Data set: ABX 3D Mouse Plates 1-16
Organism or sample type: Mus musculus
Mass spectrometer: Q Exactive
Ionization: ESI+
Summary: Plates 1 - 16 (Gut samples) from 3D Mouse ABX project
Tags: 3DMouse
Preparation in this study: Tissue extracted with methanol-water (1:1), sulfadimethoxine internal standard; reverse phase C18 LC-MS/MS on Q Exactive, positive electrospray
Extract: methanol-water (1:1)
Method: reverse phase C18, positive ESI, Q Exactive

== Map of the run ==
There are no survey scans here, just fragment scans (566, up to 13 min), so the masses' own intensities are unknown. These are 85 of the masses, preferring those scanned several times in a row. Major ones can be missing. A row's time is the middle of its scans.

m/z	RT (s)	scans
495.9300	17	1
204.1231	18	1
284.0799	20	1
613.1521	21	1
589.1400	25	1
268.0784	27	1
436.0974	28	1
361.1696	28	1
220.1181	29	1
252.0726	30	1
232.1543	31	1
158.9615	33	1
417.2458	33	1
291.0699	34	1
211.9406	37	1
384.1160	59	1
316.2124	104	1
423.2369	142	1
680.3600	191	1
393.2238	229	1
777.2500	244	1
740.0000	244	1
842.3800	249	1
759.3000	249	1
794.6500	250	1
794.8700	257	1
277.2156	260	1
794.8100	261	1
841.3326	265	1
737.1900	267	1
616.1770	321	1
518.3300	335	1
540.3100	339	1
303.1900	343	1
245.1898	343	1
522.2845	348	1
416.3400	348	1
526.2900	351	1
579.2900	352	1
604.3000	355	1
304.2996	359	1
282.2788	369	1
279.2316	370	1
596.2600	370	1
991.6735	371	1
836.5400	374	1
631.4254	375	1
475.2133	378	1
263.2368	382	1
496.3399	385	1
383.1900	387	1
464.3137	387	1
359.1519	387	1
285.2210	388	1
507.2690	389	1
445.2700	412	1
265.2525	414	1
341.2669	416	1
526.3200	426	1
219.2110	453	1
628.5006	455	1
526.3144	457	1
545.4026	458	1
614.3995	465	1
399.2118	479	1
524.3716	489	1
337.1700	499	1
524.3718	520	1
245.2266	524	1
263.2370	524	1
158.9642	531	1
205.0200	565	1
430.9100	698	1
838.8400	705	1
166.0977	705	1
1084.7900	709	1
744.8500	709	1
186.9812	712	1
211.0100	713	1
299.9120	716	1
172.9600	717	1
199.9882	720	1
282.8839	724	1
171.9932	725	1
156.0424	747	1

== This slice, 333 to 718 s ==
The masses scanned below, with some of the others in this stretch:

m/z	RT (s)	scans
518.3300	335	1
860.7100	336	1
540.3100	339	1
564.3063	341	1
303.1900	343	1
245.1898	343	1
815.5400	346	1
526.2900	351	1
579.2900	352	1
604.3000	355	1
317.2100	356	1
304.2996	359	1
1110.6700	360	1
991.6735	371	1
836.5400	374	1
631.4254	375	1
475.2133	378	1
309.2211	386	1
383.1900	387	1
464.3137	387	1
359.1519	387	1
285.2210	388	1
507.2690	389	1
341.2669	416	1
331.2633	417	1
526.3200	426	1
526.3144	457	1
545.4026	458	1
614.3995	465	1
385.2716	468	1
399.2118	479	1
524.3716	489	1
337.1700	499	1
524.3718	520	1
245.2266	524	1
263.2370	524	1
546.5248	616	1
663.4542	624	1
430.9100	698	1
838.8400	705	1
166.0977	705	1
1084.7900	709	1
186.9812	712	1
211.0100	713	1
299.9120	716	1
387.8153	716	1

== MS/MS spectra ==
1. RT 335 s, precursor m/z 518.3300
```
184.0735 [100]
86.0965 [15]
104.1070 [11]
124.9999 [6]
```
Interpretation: Ranked ion formulas (unconfirmed): C24H49NNaO9+, score 0.55. The first would be C24H49NO9 as [M+Na]+. Under C24H49NNaO9+: fragment formulas: 104.1070 C5H14NO+, 86.0965 C5H12N+.

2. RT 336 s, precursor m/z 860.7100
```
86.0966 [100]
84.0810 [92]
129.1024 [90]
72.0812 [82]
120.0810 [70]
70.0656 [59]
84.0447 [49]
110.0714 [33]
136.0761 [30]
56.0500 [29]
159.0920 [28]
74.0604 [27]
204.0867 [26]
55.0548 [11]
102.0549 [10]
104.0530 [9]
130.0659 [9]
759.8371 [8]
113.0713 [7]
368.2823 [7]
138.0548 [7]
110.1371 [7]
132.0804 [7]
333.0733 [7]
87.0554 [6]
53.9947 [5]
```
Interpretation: By mass alone: 159.0920 C10H11N2+, 136.0761 C8H10NO+, 132.0804 C9H10N+, 130.0659 C9H8N+, 129.1024 C6H13N2O+, 120.0810 C8H10N+, 113.0713 C5H9N2O+, 110.0714 C5H8N3+, 102.0549 C4H8NO2+, 87.0554 C3H7N2O+, 86.0966 C5H12N+, 84.0810 C5H10N+, 84.0447 C4H6NO+, 74.0604 C3H8NO+, 72.0812 C4H10N+, 70.0656 C4H8N+, 56.0500 C3H6N+, 55.0548 C4H7+. Possible markers: 159.0920 (tryptophan immonium), 136.0761 (tyrosine immonium), 120.0810 (phenylalanine immonium).

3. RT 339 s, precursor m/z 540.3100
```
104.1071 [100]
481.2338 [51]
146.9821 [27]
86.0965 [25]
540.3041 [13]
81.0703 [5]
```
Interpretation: By mass alone: 104.1071 C5H14NO+, 86.0965 C5H12N+. Possible markers: 104.1071 (choline), 86.0965 (leucine or isoleucine immonium).

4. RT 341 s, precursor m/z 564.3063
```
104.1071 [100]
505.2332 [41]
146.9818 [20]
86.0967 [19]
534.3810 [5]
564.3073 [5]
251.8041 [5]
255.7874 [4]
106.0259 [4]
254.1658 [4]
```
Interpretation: Tentatively the lipid LPC 20:5 (C28H48NO7P, [M+Na]+).
Assigned peaks: 564.3073 C28H48NNaO7P+ precursor | 505.2332 C25H39NaO7P+ (loss of C3H9N) | 146.9818 C2H5NaO4P+ | 106.0259 C4H5NNaO+ | 104.1071 C5H14NO+ | 86.0967 C5H12N+

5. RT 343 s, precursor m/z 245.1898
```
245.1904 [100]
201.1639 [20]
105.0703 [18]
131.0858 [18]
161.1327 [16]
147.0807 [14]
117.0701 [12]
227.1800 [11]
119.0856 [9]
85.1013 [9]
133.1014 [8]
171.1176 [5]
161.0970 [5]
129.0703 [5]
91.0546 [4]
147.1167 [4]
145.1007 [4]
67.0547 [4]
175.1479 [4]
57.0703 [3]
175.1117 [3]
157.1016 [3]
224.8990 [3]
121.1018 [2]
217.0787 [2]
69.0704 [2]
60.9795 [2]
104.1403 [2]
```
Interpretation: Composition C17H25O+; not identified further.
Structure candidates for C17H26O2 [M+H-H2O]+, most likely first: 5-(4-hexylphenyl)pentanoic acid, CCCCCCc1ccc(CCCCC(=O)O)cc1: 0.06 | 6-(4-pentylphenyl)hexanoic acid, CCCCCc1ccc(CCCCCC(=O)O)cc1: 0.05 | none of these: 0.89
Assigned peaks: 245.1904 C17H25O+ precursor | 227.1800 C17H23+ (loss of H2O) | 201.1639 C15H21+ (loss of C2H4O) | 175.1479 C13H19+ (loss of C4H6O) | 175.1117 C12H15O+ (loss of C5H10) | 171.1176 C13H15+ (loss of C4H10O) | 161.1327 C12H17+ (loss of C5H8O) | 161.0970 C11H13O+ (loss of C6H12) | 157.1016 C12H13+ (loss of C5H12O) | 147.1167 C11H15+ (loss of C6H10O) | 147.0807 C10H11O+ (loss of C7H14) | 145.1007 C11H13+ (loss of C6H12O) | 133.1014 C10H13+ (loss of C7H12O) | 131.0858 C10H11+ (loss of C7H14O) | 129.0703 C10H9+ (loss of C7H16O) | 121.1018 C9H13+ (loss of C8H12O) | 119.0856 C9H11+ (loss of C8H14O) | 117.0701 C9H9+ (loss of C8H16O) | 105.0703 C8H9+ (loss of C9H16O) | 91.0546 C7H7+ (loss of C10H18O) | 85.1013 C6H13+ (loss of C11H12O) | 69.0704 C5H9+ (loss of C12H16O) | 67.0547 C5H7+ (loss of C12H18O) | 57.0703 C4H9+ (loss of C13H16O)

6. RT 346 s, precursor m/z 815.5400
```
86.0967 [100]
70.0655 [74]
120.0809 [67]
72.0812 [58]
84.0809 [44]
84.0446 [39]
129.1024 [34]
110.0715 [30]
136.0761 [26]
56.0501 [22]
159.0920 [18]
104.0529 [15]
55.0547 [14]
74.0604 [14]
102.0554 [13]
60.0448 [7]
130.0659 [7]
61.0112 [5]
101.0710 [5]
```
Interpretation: By mass alone: 159.0920 C10H11N2+, 136.0761 C8H10NO+, 130.0659 C9H8N+, 129.1024 C6H13N2O+, 120.0809 C8H10N+, 110.0715 C5H8N3+, 102.0554 C4H8NO2+, 86.0967 C5H12N+, 84.0809 C5H10N+, 84.0446 C4H6NO+, 74.0604 C3H8NO+, 72.0812 C4H10N+, 70.0655 C4H8N+, 60.0448 C2H6NO+, 56.0501 C3H6N+, 55.0547 C4H7+. Possible markers: 159.0920 (tryptophan immonium), 136.0761 (tyrosine immonium), 120.0809 (phenylalanine immonium).

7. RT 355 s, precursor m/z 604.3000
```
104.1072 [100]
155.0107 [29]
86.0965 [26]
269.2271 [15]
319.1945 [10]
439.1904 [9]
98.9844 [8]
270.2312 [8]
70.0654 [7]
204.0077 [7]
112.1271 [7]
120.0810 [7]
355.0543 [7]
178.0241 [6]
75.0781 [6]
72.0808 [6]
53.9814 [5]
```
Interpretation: Ranked ion formulas (unconfirmed): C32H43N3NaO7+, score 0.19. By mass alone: 120.0810 C8H10N+, 104.1072 C5H14NO+, 86.0965 C5H12N+, 72.0808 C4H10N+, 70.0654 C4H8N+. Possible markers: 104.1072 (choline), 86.0965 (leucine or isoleucine immonium).

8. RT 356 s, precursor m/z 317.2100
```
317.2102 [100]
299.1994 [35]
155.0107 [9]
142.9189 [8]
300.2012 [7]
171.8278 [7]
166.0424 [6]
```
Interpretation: Tentative composition C18H30NaO3+. This scan alone may not settle the call.

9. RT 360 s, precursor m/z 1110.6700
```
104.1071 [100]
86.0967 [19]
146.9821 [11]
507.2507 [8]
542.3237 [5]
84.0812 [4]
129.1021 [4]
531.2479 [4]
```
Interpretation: By mass alone: 104.1071 C5H14NO+, 86.0967 C5H12N+. Possible markers: 104.1071 (choline), 86.0967 (leucine or isoleucine immonium).

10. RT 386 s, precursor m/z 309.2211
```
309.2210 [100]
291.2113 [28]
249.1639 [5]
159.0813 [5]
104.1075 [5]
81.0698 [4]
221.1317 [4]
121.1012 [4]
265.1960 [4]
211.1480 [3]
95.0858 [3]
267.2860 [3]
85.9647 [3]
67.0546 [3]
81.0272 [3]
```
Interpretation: Tentative composition C22H29O+.
Assigned peaks: 309.2210 C22H29O+ precursor | 291.2113 C22H27+ (loss of H2O) | 265.1960 C20H25+ (loss of C2H4O) | 249.1639 C19H21+ (loss of C3H8O) | 211.1480 C16H19+ (loss of C6H10O) | 159.0813 C11H11O+ (loss of C11H18) | 121.1012 C9H13+ (loss of C13H16O) | 95.0858 C7H11+ | 81.0698 C6H9+ | 67.0546 C5H7+

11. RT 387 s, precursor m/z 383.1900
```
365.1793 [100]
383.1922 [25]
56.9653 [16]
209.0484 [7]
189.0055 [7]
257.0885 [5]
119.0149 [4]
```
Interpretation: Precursor loses H2O to 365.1793.

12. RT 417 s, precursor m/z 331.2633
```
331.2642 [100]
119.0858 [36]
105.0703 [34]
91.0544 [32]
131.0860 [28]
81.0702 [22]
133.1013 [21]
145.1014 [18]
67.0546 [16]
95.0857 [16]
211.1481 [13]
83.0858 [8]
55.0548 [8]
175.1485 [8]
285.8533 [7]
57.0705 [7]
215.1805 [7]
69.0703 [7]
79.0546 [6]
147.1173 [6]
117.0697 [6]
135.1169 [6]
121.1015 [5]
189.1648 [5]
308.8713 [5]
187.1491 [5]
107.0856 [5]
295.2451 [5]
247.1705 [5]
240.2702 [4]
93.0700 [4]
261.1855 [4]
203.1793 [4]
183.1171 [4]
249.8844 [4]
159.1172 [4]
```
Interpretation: Likely formula C22H34O2 ([M+H]+, ion C22H35O2+).
Assigned peaks: 331.2642 C22H35O2+ precursor | 261.1855 C17H25O2+ (loss of C5H10) | 247.1705 C16H23O2+ (loss of C6H12) | 215.1805 C16H23+ (loss of C6H12O2) | 203.1793 C15H23+ (loss of C7H12O2) | 189.1648 C14H21+ (loss of C8H14O2) | 187.1491 C14H19+ (loss of C8H16O2) | 175.1485 C13H19+ (loss of C9H16O2) | 159.1172 C12H15+ (loss of C10H20O2) | 147.1173 C11H15+ (loss of C11H20O2) | 145.1014 C11H13+ (loss of C11H22O2) | 135.1169 C10H15+ (loss of C12H20O2) | 133.1013 C10H13+ (loss of C12H22O2) | 131.0860 C10H11+ | 121.1015 C9H13+ | 119.0858 C9H11+ | 117.0697 C9H9+ | 107.0856 C8H11+ | 105.0703 C8H9+ | 95.0857 C7H11+ | 93.0700 C7H9+ | 91.0544 C7H7+ | 83.0858 C6H11+ | 81.0702 C6H9+ | 79.0546 C6H7+ | 69.0703 C5H9+ | 67.0546 C5H7+ | 57.0705 C4H9+ | 55.0548 C4H7+

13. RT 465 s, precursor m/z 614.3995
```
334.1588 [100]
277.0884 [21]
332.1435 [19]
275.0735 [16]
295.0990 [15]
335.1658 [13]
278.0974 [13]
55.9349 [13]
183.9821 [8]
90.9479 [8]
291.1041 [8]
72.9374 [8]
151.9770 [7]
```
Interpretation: Ion C35H54ClFN5O+; neutral C35H53ClFN5O, RDBE 11; structure open.
Assigned peaks: 335.1658 C20H20FN4+ | 334.1588 C25H20N+ | 291.1041 C17H12FN4+ | 277.0884 C16H10FN4+

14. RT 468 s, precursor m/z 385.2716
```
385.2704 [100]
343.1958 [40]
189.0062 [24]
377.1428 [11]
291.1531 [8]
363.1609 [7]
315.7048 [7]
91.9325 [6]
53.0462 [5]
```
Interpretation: Tentative composition C23H38NaO3+. This ion alone may not settle the call.

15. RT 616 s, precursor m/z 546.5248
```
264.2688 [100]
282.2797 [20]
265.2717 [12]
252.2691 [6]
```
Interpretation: Cer 18:1;O2/18:1, C36H69NO3, [M+H-H2O]+; ceramide by its class-specific fragments. Double-bond positions are not determined.
Assigned peaks: 282.2797 C18H36NO+ | 264.2688 C18H34N+ | 252.2691 C17H34N+

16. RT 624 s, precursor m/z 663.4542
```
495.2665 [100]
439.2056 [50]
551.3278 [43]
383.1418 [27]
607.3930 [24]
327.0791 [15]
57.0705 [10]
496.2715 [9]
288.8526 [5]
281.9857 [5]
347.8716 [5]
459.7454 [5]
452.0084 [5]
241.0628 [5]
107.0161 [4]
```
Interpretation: Level 3: C42H63O4P | [M+H]+ | Tris(2,4-di-tert-butylphenyl)phosphate or isomer | CC(C)(C)c1ccc(OP(=O)(Oc2ccc(C(C)(C)C)cc2C(C)(C)C)Oc2ccc(C(C)(C)C)cc2C(C)(C)C)c(C(C)(C)C)c1.
Assigned peaks: 607.3930 C38H56O4P+ (loss of C4H8) | 551.3278 C34H48O4P+ (loss of C8H16) | 495.2665 C30H40O4P+ (loss of C12H24) | 439.2056 C26H32O4P+ | 383.1418 C22H24O4P+

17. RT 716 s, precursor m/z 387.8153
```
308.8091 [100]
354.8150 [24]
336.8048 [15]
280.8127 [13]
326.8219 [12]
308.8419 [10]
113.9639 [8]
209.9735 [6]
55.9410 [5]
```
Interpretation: Reads as inorganic or metal-containing ion.

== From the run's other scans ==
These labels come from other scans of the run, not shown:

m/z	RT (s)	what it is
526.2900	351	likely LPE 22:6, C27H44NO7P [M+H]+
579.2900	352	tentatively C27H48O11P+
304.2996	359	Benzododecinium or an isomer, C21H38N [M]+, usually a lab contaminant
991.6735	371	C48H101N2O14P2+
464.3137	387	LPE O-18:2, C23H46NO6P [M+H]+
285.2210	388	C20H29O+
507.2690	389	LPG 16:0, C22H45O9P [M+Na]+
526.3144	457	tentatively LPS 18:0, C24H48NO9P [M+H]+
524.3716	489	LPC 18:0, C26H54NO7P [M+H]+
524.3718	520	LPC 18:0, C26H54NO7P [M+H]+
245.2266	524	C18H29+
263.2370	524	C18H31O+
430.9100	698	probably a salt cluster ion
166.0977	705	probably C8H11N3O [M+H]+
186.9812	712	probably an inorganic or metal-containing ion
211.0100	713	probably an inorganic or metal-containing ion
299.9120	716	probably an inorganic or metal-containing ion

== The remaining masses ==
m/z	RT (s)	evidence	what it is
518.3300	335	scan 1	unlabelled
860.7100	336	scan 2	unlabelled
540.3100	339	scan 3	unlabelled
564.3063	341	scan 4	tentatively LPC 20:5, C28H48NO7P [M+Na]+
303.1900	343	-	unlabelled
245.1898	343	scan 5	C17H25O+
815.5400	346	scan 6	unlabelled
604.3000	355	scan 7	unlabelled
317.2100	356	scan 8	tentatively C18H30NaO3+
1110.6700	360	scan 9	unlabelled
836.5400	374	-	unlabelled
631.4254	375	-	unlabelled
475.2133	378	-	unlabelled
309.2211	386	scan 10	tentatively C22H29O+
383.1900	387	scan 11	unlabelled
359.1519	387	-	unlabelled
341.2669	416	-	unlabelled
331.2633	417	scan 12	probably C22H34O2 [M+H]+
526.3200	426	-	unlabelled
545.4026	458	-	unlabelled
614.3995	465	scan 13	C35H54ClFN5O+
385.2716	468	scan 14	tentatively C23H38NaO3+
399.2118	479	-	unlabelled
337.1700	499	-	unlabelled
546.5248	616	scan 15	Cer 18:1;O2/18:1, C36H69NO3 [M+H-H2O]+
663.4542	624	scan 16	tentatively Tris(2,4-di-tert-butylphenyl)phosphate or an isomer, C42H63O4P [M+H]+, usually a lab contaminant
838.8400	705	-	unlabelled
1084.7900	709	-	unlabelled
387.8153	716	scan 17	probably an inorganic or metal-containing ion